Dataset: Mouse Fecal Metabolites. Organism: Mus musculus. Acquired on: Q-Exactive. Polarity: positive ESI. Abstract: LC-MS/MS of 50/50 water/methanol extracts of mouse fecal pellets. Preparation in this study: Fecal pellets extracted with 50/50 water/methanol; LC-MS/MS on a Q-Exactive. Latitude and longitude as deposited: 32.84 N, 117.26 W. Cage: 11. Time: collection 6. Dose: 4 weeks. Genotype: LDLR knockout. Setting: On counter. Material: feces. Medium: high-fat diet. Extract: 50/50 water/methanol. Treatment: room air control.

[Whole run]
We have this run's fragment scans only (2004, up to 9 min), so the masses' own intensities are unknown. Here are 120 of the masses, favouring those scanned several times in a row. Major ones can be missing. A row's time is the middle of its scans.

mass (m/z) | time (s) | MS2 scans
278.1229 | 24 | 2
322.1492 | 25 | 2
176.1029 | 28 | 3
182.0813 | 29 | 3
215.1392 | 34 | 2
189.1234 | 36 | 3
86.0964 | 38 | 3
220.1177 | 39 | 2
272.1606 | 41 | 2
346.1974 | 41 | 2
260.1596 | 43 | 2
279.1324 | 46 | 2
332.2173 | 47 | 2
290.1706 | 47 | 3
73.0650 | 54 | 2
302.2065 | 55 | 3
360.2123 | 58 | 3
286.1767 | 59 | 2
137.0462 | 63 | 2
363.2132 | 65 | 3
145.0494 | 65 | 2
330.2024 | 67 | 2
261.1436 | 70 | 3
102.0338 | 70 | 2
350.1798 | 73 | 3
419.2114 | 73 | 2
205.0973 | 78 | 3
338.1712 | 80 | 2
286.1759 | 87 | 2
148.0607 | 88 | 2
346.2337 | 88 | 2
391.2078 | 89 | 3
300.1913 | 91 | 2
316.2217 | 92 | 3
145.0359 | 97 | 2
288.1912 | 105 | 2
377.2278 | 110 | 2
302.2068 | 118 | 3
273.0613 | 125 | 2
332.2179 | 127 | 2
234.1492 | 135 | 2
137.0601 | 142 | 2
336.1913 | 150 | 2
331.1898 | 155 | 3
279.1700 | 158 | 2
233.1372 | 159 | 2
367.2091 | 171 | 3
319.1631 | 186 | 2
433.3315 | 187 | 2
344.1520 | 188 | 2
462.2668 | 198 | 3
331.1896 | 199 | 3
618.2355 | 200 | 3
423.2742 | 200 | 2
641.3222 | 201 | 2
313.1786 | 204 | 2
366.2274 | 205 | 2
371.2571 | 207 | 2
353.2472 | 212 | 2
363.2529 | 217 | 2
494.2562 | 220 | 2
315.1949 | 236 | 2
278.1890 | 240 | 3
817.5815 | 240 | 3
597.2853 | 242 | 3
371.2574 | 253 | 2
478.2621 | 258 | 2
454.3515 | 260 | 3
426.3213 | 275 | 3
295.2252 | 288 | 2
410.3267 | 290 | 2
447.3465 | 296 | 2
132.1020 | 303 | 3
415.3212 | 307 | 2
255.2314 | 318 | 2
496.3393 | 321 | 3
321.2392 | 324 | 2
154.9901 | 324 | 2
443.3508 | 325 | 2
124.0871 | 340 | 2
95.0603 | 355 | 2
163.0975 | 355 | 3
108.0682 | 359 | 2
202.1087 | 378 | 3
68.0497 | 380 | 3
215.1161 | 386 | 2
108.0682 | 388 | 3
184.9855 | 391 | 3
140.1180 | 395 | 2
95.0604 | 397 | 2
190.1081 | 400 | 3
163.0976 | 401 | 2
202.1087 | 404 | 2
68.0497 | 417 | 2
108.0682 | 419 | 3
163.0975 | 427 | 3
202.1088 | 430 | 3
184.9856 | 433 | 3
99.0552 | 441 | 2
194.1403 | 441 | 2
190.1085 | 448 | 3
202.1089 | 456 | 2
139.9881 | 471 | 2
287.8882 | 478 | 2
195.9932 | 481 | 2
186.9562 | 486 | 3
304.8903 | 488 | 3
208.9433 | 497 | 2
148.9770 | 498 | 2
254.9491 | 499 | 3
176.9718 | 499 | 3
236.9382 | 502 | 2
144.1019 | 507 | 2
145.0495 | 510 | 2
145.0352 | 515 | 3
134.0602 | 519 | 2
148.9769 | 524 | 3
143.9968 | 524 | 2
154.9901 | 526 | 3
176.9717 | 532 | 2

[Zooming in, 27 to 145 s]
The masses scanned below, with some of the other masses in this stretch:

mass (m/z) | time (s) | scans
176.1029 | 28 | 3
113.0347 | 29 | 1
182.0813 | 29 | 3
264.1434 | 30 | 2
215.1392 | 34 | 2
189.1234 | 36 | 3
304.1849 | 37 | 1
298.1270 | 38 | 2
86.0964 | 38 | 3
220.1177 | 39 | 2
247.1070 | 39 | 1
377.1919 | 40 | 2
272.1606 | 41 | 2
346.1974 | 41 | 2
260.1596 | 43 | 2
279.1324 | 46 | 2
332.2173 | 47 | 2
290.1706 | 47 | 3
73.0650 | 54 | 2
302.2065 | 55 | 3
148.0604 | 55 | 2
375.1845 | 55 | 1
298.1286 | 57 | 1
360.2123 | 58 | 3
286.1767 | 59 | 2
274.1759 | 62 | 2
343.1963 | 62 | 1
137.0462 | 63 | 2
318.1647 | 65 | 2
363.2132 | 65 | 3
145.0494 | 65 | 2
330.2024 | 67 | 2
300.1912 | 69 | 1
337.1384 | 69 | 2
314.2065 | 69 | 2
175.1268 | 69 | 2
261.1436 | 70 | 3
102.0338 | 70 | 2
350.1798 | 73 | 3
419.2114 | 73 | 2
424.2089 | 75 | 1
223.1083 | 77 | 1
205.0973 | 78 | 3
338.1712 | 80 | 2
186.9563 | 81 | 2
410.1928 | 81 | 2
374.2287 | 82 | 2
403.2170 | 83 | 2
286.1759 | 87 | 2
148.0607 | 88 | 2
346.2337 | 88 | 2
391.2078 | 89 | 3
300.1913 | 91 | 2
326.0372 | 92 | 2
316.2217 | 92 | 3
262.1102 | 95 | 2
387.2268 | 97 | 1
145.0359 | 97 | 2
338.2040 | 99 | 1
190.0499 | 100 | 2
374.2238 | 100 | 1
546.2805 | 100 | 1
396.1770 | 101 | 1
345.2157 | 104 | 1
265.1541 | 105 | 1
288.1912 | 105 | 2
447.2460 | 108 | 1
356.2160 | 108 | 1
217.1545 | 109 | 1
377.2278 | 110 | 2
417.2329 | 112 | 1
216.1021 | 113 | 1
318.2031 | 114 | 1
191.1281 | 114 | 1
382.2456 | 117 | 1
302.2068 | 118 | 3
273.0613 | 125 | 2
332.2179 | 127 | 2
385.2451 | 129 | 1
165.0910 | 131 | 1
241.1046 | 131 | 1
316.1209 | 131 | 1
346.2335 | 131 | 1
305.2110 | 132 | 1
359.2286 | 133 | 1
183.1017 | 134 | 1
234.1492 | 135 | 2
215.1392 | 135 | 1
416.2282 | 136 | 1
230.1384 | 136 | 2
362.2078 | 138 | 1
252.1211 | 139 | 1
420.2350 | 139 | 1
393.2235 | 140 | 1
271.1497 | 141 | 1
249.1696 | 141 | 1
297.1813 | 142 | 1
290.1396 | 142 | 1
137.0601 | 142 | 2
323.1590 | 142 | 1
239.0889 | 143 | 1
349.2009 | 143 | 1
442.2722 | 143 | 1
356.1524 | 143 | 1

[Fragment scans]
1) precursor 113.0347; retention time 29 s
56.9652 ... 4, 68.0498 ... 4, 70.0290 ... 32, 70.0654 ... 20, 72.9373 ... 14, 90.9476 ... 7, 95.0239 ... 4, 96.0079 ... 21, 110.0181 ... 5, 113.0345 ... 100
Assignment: Likely formula C4H4N2O2 ([M+H]+, ion C4H5N2O2+).
Fragment ions: 70.0290 C3H4NO+ (HNCO lost) | 95.0239 C4H3N2O+ (H2O lost) | 96.0079 C4H2NO2+ (NH3 lost) | 113.0345 precursor
Ranked candidates for C4H4N2O2 [M+H]+: Uracil, O=c1cc[nH]c(=O)[nH]1, p=50% | 4-iminooxazin-3-one, N=c1cco[nH]c1=O, p=3% | not listed, p=47%

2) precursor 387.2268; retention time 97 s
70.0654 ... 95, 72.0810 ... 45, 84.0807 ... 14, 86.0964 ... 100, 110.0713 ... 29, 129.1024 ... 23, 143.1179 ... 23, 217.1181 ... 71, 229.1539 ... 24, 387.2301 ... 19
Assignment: Likely formula C17H30N4O6 ([M+H]+, ion C17H31N4O6+). Likely class: Polypeptides.
Fragment ions: 70.0654 C4H8N+ | 72.0810 C4H10N+ | 84.0807 C5H10N+ | 86.0964 C5H12N+ | 110.0713 C5H8N3+ | 129.1024 C6H13N2O+ | 143.1179 C7H15N2O+ | 217.1181 C9H17N2O4+ | 229.1539 C11H21N2O3+
Ranked candidates for C17H30N4O6 [M+H]+: CCC(C)C(NC(=O)CN)C(=O)N1CCCC1C(=O)NC(C(=O)O)C(C)O (in silico), p=7% | CC(C)CC(NC(=O)CN)C(=O)N1CCCC1C(=O)NC(C(=O)O)C(C)O (in silico), p=3% | not listed, p=90%

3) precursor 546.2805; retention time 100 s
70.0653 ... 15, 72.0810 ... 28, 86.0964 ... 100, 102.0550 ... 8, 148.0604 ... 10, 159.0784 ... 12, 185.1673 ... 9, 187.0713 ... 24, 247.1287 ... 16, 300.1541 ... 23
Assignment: Likely formula C23H39N5O10 ([M+H]+, ion C23H40N5O10+).
Fragment ions: 70.0653 C4H8N+ | 72.0810 C4H10N+ | 86.0964 C5H12N+ | 102.0550 C4H8NO2+ | 148.0604 C5H10NO4+ | 159.0784 C9H9N3+• | 187.0713 C7H11N2O4+ | 247.1287 C10H19N2O5+ | 300.1541 C13H22N3O5+
Ranked candidates for C23H39N5O10 [M+H]+: CCC(C)C(NC(=O)C(CCC(=O)O)NC(=O)CN)C(=O)NC(C(=O)NC(CCC(=O)O)C(=O)O)C(C)C (in silico), p=13% | not listed, p=87%

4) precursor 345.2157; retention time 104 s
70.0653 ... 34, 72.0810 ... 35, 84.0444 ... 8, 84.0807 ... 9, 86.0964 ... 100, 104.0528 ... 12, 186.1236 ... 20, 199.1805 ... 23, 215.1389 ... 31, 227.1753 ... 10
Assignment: Likely formula C15H28N4O5 ([M+H]+, ion C15H29N4O5+).
Fragment ions: 70.0653 C4H8N+ | 72.0810 C4H10N+ | 84.0444 C4H6NO+ | 84.0807 C5H10N+ | 86.0964 C5H12N+ | 186.1236 C8H16N3O2+ | 199.1805 C11H23N2O+ | 215.1389 C10H19N2O3+ | 227.1753 C12H23N2O2+

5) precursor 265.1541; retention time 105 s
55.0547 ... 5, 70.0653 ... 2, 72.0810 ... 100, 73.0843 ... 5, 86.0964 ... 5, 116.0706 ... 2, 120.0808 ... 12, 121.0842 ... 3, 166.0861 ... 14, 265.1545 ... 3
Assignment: [M+H]+ of Valylphenylalanine (C14H20N2O3); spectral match. C(N)(C(=O)NC(Cc1ccccc1)C(=O)O)C(C)C.
Fragment ions: 55.0547 C4H7+ | 70.0653 C4H8N+ | 72.0810 C4H10N+ valine immonium | 86.0964 C5H12N+ | 116.0706 C5H10NO2+ | 120.0808 C8H10N+ phenylalanine immonium | 166.0861 C9H12NO2+ (*NC(Cc1ccccc1)C(=O)O) | 265.1545 precursor

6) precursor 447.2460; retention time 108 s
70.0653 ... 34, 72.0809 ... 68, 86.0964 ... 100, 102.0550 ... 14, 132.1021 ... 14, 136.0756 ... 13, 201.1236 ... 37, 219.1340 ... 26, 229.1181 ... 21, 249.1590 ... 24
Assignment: Likely formula C19H34N4O8 ([M+H]+, ion C19H35N4O8+).
Fragment ions: 70.0653 C4H8N+ | 72.0809 C4H10N+ | 86.0964 C5H12N+ | 102.0550 C4H8NO2+ | 132.1021 C6H14NO2+ | 136.0756 C8H10NO+ | 201.1236 C9H17N2O3+ | 219.1340 C9H19N2O4+ | 229.1181 C10H17N2O4+ | 249.1590 C14H21N2O2+
Ranked candidates for C19H34N4O8 [M+H]+: CCC(C)C(NC(=O)C(CO)NC(=O)C(CC(=O)O)NC(=O)C(N)CC(C)C)C(=O)O (in silico), p=8% | CC(C)CC(N)C(=O)NC(CC(=O)O)C(=O)NC(CO)C(=O)NC(CC(C)C)C(=O)O (in silico), p=4% | not listed, p=88%

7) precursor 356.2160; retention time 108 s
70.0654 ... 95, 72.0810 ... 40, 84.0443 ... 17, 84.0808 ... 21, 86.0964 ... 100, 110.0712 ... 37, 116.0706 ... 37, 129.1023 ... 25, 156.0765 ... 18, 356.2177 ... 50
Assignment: The ion is C17H30N3O5+.
Fragment ions: 70.0654 C4H8N+ | 72.0810 C4H10N+ | 84.0443 C4H6NO+ | 84.0808 C5H10N+ | 86.0964 C5H12N+ | 110.0712 C5H8N3+ | 116.0706 C5H10NO2+ | 129.1023 C6H13N2O+ | 156.0765 C6H10N3O2+ | 356.2177 precursor

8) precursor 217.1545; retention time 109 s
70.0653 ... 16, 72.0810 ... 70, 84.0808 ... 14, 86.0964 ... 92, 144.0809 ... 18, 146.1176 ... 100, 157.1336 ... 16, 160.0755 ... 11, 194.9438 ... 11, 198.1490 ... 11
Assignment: Likely formula C10H20N2O3 ([M+H]+, ion C10H21N2O3+).
Fragment ions: 70.0653 C4H8N+ | 72.0810 C4H10N+ | 84.0808 C5H10N+ | 86.0964 C5H12N+ | 146.1176 C7H16NO2+ (C3H5NO lost) | 157.1336 C8H17N2O+ (C2H4O2 lost)

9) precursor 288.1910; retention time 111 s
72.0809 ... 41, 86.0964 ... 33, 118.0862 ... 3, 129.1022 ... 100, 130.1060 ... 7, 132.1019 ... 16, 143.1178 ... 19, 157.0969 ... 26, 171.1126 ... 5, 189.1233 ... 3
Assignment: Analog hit: ValylIsoleucine | CCC(C)C(NC(=O)C(N)C(C)C)C(=O)O | [M+H]+ | delta +57.0215 | +C2H3NO. Ion C13H26N3O4+, neutral C13H25N3O4. The link is tentative.
Fragment ions: 72.0809 C4H10N+ | 86.0964 C5H12N+ | 129.1022 C6H13N2O+ | 132.1019 C6H14NO2+ | 143.1178 C7H15N2O+ | 189.1233 C8H17N2O3+ (C5H9NO lost)

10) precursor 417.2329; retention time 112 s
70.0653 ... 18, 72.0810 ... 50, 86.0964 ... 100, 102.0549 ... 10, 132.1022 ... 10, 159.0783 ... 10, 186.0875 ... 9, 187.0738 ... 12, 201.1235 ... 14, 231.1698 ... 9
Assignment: Likely formula C18H32N4O7 ([M+H]+, ion C18H33N4O7+).
Fragment ions: 70.0653 C4H8N+ | 72.0810 C4H10N+ | 86.0964 C5H12N+ | 102.0549 C4H8NO2+ | 132.1022 C6H14NO2+ | 186.0875 C7H12N3O3+ | 201.1235 C9H17N2O3+ | 231.1698 C11H23N2O3+

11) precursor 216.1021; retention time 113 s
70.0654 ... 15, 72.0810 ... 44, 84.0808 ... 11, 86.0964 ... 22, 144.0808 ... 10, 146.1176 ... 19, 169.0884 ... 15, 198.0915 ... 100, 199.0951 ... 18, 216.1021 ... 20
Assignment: The ion is C13H14NO2+.
Fragment ions: 70.0654 C4H8N+ | 84.0808 C5H10N+ | 144.0808 C10H10N+ (C3H4O2 lost) | 169.0884 C12H11N+• | 198.0915 C13H12NO+ (H2O lost) | 216.1021 precursor

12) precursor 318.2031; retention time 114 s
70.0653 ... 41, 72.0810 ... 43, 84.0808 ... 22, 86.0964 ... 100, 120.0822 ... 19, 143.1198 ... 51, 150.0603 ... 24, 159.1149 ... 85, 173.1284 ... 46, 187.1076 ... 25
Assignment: Likely formula C14H27N3O5 ([M+H]+, ion C14H28N3O5+).
Fragment ions: 70.0653 C4H8N+ | 72.0810 C4H10N+ | 84.0808 C5H10N+ | 86.0964 C5H12N+ | 173.1284 C8H17N2O2+ | 187.1076 C8H15N2O3+

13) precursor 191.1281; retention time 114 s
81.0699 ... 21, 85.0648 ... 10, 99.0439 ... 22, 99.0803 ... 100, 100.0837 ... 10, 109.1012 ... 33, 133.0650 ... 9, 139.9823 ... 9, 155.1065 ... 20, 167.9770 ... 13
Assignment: Likely formula C9H18O4 ([M+H]+, ion C9H19O4+).
Fragment ions: 81.0699 C6H9+ | 85.0648 C5H9O+ | 99.0439 C5H7O2+ | 99.0803 C6H11O+ (C3H8O3 lost) | 109.1012 C8H13+ | 155.1065 C9H15O2+ (2 H2O lost)

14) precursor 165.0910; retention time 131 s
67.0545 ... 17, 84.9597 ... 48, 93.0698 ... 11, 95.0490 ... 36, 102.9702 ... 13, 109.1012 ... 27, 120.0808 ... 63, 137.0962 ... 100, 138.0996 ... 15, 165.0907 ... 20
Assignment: Precursor loses CO to 137.0962. Low-mass fragments fit 120.0808 C8H10N+, 109.1012 C8H13+, 93.0698 C7H9+, 67.0545 C5H7+. Often a marker: 120.0808 (phenylalanine immonium); isomers are possible.

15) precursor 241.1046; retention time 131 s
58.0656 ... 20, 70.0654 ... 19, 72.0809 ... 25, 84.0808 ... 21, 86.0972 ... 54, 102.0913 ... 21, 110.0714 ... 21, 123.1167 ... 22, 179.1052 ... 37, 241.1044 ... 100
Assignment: Low-mass fragments fit 84.0808 C5H10N+, 72.0809 C4H10N+, 70.0654 C4H8N+, 58.0656 C3H8N+. Often a marker: 84.0808 (lysine or pipecolate immonium), 70.0654 (proline immonium); isomers are possible.

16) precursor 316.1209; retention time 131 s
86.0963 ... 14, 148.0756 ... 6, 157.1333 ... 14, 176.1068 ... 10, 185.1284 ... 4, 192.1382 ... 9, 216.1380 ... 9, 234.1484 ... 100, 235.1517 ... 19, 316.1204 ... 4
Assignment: Ion formula probably C14H22NO5S+.
Fragment ions: 86.0963 C5H12N+ | 148.0756 C9H10NO+ | 176.1068 C11H14NO+ | 192.1382 C12H18NO+ | 216.1380 C14H18NO+ | 234.1484 C14H20NO2+ (H2O3S lost) | 316.1204 precursor

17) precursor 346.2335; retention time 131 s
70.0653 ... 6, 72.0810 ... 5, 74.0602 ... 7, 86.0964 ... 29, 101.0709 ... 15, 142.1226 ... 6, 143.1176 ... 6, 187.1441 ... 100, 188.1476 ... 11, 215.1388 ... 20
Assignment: Likely formula C16H31N3O5 ([M+H]+, ion C16H32N3O5+).
Fragment ions: 70.0653 C4H8N+ | 72.0810 C4H10N+ | 74.0602 C3H8NO+ | 86.0964 C5H12N+ | 101.0709 C4H9N2O+ | 142.1226 C8H16NO+ | 143.1176 C7H15N2O+ | 187.1441 C9H19N2O2+ | 215.1388 C10H19N2O3+
Ranked candidates for C16H31N3O5 [M+H]+: Thr-Ile-Ile, CCC(C)C(NC(=O)C(NC(=O)C(N)C(C)O)C(C)CC)C(=O)O, p=13% | Thr-Ile-Leu, CCC(C)C(NC(=O)C(N)C(C)O)C(=O)NC(CC(C)C)C(=O)O, p=7% | Thr-Leu-Ile, CCC(C)C(NC(=O)C(CC(C)C)NC(=O)C(N)C(C)O)C(=O)O, p=5% | not listed, p=75%

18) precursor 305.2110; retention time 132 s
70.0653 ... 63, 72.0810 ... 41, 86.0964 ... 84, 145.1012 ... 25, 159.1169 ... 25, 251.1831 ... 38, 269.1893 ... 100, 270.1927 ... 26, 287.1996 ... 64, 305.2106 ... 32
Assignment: Precursor loses H2O to 287.1996, 2 H2O to 269.1893. Low-mass fragments fit 159.1169 C12H15+, 145.1012 C11H13+, 86.0964 C5H12N+, 72.0810 C4H10N+, 70.0653 C4H8N+. Often a marker: 86.0964 (leucine or isoleucine immonium), 70.0653 (proline immonium); isomers are possible.

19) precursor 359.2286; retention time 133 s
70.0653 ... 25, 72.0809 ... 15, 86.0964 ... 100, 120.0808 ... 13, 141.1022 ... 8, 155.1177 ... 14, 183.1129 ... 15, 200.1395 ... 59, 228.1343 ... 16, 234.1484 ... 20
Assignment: [M+H]+ of C16H30N4O5; a weak lead is Asn-Leu-Ile, CCC(C)C(NC(=O)C(CC(C)C)NC(=O)C(N)CC(N)=O)C(=O)O or something close to it.
Fragment ions: 70.0653 C4H8N+ | 72.0809 C4H10N+ | 86.0964 C5H12N+ | 120.0808 C8H10N+ | 141.1022 C7H13N2O+ | 155.1177 C8H15N2O+ | 183.1129 C9H15N2O2+ | 200.1395 C9H18N3O2+ | 228.1343 C10H18N3O3+ | 234.1484 C14H20NO2+

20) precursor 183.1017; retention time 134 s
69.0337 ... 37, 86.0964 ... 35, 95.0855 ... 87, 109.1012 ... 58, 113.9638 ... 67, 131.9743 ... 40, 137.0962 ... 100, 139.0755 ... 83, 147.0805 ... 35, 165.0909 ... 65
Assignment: Precursor loses H2O to 165.0909, 2 H2O to 147.0805, CH2O2 to 137.0962, C2H2O3 to 109.1012. Low-mass fragments fit 109.1012 C8H13+, 95.0855 C7H11+.

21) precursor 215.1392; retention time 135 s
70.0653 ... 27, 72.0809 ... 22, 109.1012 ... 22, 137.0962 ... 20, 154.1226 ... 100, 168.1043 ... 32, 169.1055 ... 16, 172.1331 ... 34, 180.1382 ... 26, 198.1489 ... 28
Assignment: Likely formula C10H18N2O3 ([M+H]+, ion C10H19N2O3+).
Fragment ions: 70.0653 C4H8N+ | 72.0809 C4H10N+ | 109.1012 C8H13+ | 137.0962 C9H13O+ (CH6N2O2 lost) | 154.1226 C9H16NO+ (CH3NO2 lost) | 172.1331 C9H18NO2+ (HNCO lost)
Ranked candidates for C10H18N2O3 [M+H]+: Dethiobiotin, CC1NC(=O)NC1CCCCCC(=O)O, p=11% | 3-(1-carbamoylazepan-2-yl)propanoic acid, NC(=O)N1CCCCCC1CCC(=O)O, p=5% | not listed, p=84%

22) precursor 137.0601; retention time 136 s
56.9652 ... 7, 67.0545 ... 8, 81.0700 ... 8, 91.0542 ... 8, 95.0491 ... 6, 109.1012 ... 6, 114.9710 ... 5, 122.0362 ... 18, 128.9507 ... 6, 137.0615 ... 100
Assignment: Precursor loses C2H2O to 95.0491, CH2O2 to 91.0542. Formula candidates: C8H9O2+ 0.92. If C8H9O2+: peaks explained: 95.0491 C6H7O+, 91.0542 C7H7+, 81.0700 C6H9+, 67.0545 C5H7+.

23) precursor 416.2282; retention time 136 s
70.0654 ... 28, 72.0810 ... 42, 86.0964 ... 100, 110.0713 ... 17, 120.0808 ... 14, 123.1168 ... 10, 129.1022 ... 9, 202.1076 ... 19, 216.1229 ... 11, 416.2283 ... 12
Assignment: Likely formula C21H29N5O4 ([M+H]+, ion C21H30N5O4+). A better scan would help confirm this.
Fragment ions: 70.0654 C4H8N+ | 72.0810 C4H10N+ | 86.0964 C5H12N+ | 110.0713 C5H8N3+ | 120.0808 C8H10N+ | 123.1168 C9H15+ | 129.1022 C6H13N2O+ | 416.2283 precursor

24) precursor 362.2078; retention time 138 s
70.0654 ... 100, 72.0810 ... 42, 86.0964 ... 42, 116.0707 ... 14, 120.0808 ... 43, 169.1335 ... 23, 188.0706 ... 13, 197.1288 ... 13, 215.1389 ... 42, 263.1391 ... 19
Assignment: Likely formula C19H27N3O4 ([M+H]+, ion C19H28N3O4+).
Fragment ions: 70.0654 C4H8N+ | 72.0810 C4H10N+ | 86.0964 C5H12N+ | 116.0707 C5H10NO2+ | 120.0808 C8H10N+ | 169.1335 C9H17N2O+ | 188.0706 C11H10NO2+ | 197.1288 C10H17N2O2+ | 215.1389 C10H19N2O3+ | 263.1391 C14H19N2O3+ (C5H9NO lost)
Ranked candidates for C19H27N3O4 [M+H]+: Pro-Phe-Val, CC(C)C(NC(=O)C(Cc1ccccc1)NC(=O)C1CCCN1)C(=O)O, p=9% | Phe-Pro-Val, CC(C)C(NC(=O)C1CCCN1C(=O)C(N)Cc1ccccc1)C(=O)O, p=3% | not listed, p=88%

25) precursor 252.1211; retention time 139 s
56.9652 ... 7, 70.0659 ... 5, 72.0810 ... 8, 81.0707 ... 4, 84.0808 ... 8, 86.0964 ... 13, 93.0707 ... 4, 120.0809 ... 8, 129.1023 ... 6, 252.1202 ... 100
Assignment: Likely formula C11H19NO4 ([M+Na]+, ion C11H19NNaO4+). Another ion of the same compound would help confirm this.
Fragment ions: 70.0659 C4H8N+ | 72.0810 C4H10N+ | 81.0707 C6H9+ | 84.0808 C5H10N+ | 86.0964 C5H12N+ | 93.0707 C7H9+ | 120.0809 C8H10N+ | 252.1202 precursor

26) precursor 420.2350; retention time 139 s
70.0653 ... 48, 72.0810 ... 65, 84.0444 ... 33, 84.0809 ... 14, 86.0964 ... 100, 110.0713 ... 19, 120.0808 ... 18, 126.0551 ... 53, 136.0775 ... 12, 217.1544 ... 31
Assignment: Precursor loses C8H13NO5 to 217.1544. Low-mass fragments fit 120.0808 C8H10N+, 86.0964 C5H12N+, 84.0809 C5H10N+, 84.0444 C4H6NO+, 72.0810 C4H10N+, 70.0653 C4H8N+. Often a marker: 120.0808 (phenylalanine immonium), 86.0964 (leucine or isoleucine immonium), 84.0444 (glutamate or glutamine fragment); isomers are possible.

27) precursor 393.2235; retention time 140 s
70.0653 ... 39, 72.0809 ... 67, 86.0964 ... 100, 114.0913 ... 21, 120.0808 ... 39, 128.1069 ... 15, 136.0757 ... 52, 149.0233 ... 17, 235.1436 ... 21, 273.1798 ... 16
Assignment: Low-mass fragments fit 120.0808 C8H10N+, 86.0964 C5H12N+, 72.0809 C4H10N+, 70.0653 C4H8N+. Often a marker: 120.0808 (phenylalanine immonium), 86.0964 (leucine or isoleucine immonium), 70.0653 (proline immonium); isomers are possible.

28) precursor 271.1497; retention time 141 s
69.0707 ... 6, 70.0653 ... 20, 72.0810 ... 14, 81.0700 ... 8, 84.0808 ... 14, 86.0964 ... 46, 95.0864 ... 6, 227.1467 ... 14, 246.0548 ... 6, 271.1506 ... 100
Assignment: Low-mass fragments fit 95.0864 C7H11+, 81.0700 C6H9+, 72.0810 C4H10N+, 70.0653 C4H8N+, 69.0707 C5H9+. Often a marker: 70.0653 (proline immonium); isomers are possible.

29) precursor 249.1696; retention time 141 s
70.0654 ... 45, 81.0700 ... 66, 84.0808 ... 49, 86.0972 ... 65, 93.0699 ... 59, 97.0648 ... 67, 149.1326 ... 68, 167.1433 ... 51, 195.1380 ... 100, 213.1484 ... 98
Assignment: Precursor loses 2 H2O to 213.1484, 3 H2O to 195.1380. Low-mass fragments fit 86.0972 C5H12N+, 84.0808 C5H10N+, 70.0654 C4H8N+. Often a marker: 86.0972 (leucine or isoleucine immonium), 84.0808 (lysine or pipecolate immonium), 70.0654 (proline immonium); isomers are possible.

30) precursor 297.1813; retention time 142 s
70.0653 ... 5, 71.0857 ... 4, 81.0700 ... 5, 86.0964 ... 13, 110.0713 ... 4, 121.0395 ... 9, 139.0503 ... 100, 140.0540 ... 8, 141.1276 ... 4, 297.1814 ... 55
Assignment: Ion formula probably C15H25N2O4+. Another ion of the same compound would help confirm this.
Fragment ions: 70.0653 C4H8N+ | 71.0857 C5H11+ | 81.0700 C6H9+ | 86.0964 C5H12N+ | 121.0395 C6H5N2O+ | 139.0503 C6H7N2O2+ | 141.1276 C9H17O+ | 297.1814 precursor

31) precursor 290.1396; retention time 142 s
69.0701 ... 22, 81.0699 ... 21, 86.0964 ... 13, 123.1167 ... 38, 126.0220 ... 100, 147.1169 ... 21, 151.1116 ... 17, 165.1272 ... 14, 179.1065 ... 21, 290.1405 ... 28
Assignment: Likely formula C13H23NO4S ([M+H]+, ion C13H24NO4S+).
Fragment ions: 69.0701 C5H9+ | 81.0699 C6H9+ | 86.0964 C5H12N+ | 123.1167 C9H15+ | 126.0220 C2H8NO3S+ | 147.1169 C11H15+ | 151.1116 C10H15O+ | 165.1272 C11H17O+ | 179.1065 C11H15O2+ | 290.1405 precursor
Ranked candidates for C13H23NO4S [M+H]+: CC(C)=CCCC(C)=CCC(=O)NCCS(=O)(=O)O (in silico), p=17% | not listed, p=83%

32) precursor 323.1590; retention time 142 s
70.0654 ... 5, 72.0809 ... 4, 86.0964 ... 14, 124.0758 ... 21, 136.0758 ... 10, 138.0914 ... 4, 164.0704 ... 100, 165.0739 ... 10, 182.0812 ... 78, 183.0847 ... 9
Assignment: Ion formula probably C16H23N2O5+.
Fragment ions: 70.0654 C4H8N+ | 72.0809 C4H10N+ | 86.0964 C5H12N+ | 124.0758 C7H10NO+ | 136.0758 C8H10NO+ | 164.0704 C9H10NO2+ | 182.0812 C9H12NO3+

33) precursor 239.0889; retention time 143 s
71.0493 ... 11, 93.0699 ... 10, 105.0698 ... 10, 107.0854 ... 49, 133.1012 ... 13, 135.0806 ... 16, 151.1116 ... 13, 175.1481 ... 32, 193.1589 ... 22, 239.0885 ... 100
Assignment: Low-mass fragments fit 107.0854 C8H11+, 93.0699 C7H9+.

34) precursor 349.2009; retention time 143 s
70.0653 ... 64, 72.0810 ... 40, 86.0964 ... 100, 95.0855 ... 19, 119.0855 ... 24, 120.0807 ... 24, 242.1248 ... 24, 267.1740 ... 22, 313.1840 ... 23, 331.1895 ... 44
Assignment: Precursor loses H2O to 331.1895. Low-mass fragments fit 120.0807 C8H10N+, 119.0855 C9H11+, 95.0855 C7H11+, 86.0964 C5H12N+, 72.0810 C4H10N+, 70.0653 C4H8N+. Often a marker: 120.0807 (phenylalanine immonium), 86.0964 (leucine or isoleucine immonium), 70.0653 (proline immonium); isomers are possible. Formula candidates: C21H25N4O+ 0.30.

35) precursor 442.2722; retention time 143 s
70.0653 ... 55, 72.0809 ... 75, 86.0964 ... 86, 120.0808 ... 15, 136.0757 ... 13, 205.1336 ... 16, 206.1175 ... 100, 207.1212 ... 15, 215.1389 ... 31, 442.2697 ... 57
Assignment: Likely formula C25H35N3O4 ([M+H]+, ion C25H36N3O4+).
Fragment ions: 70.0653 C4H8N+ | 72.0809 C4H10N+ | 86.0964 C5H12N+ | 120.0808 C8H10N+ | 136.0757 C8H10NO+ | 205.1336 C12H17N2O+ | 206.1175 C12H16NO2+ | 215.1389 C10H19N2O3+ | 442.2697 precursor
Ranked candidates for C25H35N3O4 [M+H]+: NCCCCN(CCCNC(=O)CCc1ccc(O)cc1)C(=O)CCc1ccc(O)cc1 (in silico), p=9% | O=C(CCc1ccc(O)cc1)NCCCCNCCCNC(=O)CCc1ccc(O)cc1 (in silico), p=5% | not listed, p=86%

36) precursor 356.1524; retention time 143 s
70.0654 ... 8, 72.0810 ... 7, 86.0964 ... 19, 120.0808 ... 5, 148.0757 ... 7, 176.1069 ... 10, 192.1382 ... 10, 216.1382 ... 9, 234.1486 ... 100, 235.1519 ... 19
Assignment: Low-mass fragments fit 86.0964 C5H12N+, 72.0810 C4H10N+, 70.0654 C4H8N+. Often a marker: 86.0964 (leucine or isoleucine immonium); isomers are possible. Formula candidates: C17H26NO5S+ 0.47.

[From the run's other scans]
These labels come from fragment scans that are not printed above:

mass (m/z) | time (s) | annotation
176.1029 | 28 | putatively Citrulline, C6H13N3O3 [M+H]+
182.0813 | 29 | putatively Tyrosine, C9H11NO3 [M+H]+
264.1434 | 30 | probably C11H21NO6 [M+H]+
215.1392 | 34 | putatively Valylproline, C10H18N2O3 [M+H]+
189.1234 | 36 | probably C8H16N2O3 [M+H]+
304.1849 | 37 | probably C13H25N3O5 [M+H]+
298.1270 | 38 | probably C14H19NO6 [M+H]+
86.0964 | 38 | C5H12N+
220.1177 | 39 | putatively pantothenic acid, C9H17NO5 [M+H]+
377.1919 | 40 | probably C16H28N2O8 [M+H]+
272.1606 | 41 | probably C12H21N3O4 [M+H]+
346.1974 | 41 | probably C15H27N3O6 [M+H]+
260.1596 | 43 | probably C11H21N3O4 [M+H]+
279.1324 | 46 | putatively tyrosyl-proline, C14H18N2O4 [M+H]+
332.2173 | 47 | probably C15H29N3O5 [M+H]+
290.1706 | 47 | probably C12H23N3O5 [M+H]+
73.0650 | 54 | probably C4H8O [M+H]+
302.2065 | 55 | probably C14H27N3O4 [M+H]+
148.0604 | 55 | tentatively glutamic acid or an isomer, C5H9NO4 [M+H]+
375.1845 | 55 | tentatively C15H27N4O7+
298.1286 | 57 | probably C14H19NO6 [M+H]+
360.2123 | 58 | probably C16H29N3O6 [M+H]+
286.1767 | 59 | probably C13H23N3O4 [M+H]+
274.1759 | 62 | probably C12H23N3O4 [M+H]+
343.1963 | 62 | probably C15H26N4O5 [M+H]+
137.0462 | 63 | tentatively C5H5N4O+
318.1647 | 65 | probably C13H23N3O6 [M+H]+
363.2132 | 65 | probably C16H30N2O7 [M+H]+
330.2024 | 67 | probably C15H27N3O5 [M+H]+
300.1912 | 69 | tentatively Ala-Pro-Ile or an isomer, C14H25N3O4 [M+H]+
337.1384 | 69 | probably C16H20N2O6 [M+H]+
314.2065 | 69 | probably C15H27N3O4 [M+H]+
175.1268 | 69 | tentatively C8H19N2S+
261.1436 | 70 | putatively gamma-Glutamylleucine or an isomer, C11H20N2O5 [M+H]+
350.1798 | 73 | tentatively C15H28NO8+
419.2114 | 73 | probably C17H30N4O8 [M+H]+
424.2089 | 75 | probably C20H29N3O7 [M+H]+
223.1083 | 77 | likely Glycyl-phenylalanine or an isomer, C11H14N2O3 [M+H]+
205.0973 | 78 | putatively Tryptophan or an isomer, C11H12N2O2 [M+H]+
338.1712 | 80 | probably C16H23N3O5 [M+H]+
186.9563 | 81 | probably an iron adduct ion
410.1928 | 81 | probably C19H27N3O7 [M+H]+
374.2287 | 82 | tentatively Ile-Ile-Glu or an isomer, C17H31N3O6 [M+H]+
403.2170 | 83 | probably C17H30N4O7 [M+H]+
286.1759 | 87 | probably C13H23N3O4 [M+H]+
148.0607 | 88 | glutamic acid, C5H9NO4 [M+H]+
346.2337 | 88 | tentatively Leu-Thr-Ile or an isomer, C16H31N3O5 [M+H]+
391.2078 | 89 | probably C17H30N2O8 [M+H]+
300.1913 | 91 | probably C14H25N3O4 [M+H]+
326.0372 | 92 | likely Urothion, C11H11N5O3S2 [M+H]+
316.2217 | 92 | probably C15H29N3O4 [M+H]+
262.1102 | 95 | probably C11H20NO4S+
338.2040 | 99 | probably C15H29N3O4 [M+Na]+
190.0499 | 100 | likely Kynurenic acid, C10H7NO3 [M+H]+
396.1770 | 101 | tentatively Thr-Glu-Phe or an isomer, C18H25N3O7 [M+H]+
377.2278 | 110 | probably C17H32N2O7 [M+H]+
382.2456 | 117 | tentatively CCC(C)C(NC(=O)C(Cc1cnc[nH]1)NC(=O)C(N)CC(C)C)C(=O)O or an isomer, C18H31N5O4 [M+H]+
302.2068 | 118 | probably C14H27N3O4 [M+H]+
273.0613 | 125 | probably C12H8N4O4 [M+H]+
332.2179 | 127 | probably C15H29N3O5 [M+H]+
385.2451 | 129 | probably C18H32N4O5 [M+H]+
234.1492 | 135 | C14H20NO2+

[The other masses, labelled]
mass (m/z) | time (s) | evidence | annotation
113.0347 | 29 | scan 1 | probably C4H4N2O2 [M+H]+
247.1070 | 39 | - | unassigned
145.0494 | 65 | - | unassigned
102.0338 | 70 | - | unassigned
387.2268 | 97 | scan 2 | probably C17H30N4O6 [M+H]+
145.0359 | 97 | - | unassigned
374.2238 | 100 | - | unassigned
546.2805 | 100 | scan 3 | probably C23H39N5O10 [M+H]+
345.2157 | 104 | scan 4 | probably C15H28N4O5 [M+H]+
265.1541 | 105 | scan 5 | putatively Valylphenylalanine, C14H20N2O3 [M+H]+
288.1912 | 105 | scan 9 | probably C13H25N3O4 [M+H]+
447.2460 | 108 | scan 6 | probably C19H34N4O8 [M+H]+
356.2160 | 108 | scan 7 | C17H30N3O5+
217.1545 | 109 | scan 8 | probably C10H20N2O3 [M+H]+
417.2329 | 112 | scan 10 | probably C18H32N4O7 [M+H]+
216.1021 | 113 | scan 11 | C13H14NO2+
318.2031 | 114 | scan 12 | probably C14H27N3O5 [M+H]+
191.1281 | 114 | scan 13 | probably C9H18O4 [M+H]+
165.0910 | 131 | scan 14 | unassigned
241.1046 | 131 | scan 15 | unassigned
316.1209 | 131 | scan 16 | tentatively C14H22NO5S+
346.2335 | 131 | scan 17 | probably C16H31N3O5 [M+H]+
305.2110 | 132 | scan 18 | unassigned
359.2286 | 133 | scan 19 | tentatively Asn-Leu-Ile or an isomer, C16H30N4O5 [M+H]+
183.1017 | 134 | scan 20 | unassigned
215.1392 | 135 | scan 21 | probably C10H18N2O3 [M+H]+
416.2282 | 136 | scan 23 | probably C21H29N5O4 [M+H]+
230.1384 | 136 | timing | probably [M+H]+ of the molecule that gives 252.1211 (C11H19NO4)
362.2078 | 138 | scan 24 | probably C19H27N3O4 [M+H]+
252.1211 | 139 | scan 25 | probably C11H19NO4 [M+Na]+
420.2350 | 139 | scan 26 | unassigned
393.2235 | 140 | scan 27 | unassigned
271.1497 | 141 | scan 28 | unassigned
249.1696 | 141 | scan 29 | unassigned
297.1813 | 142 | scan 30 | tentatively C15H25N2O4+
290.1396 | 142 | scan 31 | probably C13H23NO4S [M+H]+
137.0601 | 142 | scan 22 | unassigned
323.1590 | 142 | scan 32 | tentatively C16H23N2O5+
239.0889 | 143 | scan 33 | unassigned
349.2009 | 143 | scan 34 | unassigned
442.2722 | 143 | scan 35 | probably C25H35N3O4 [M+H]+
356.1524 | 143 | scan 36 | unassigned

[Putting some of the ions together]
- At 139 s, 2 masses probably come from one molecule, C11H19NO4: 252.1211 [M+Na]+ and 230.1384 [M+H]+.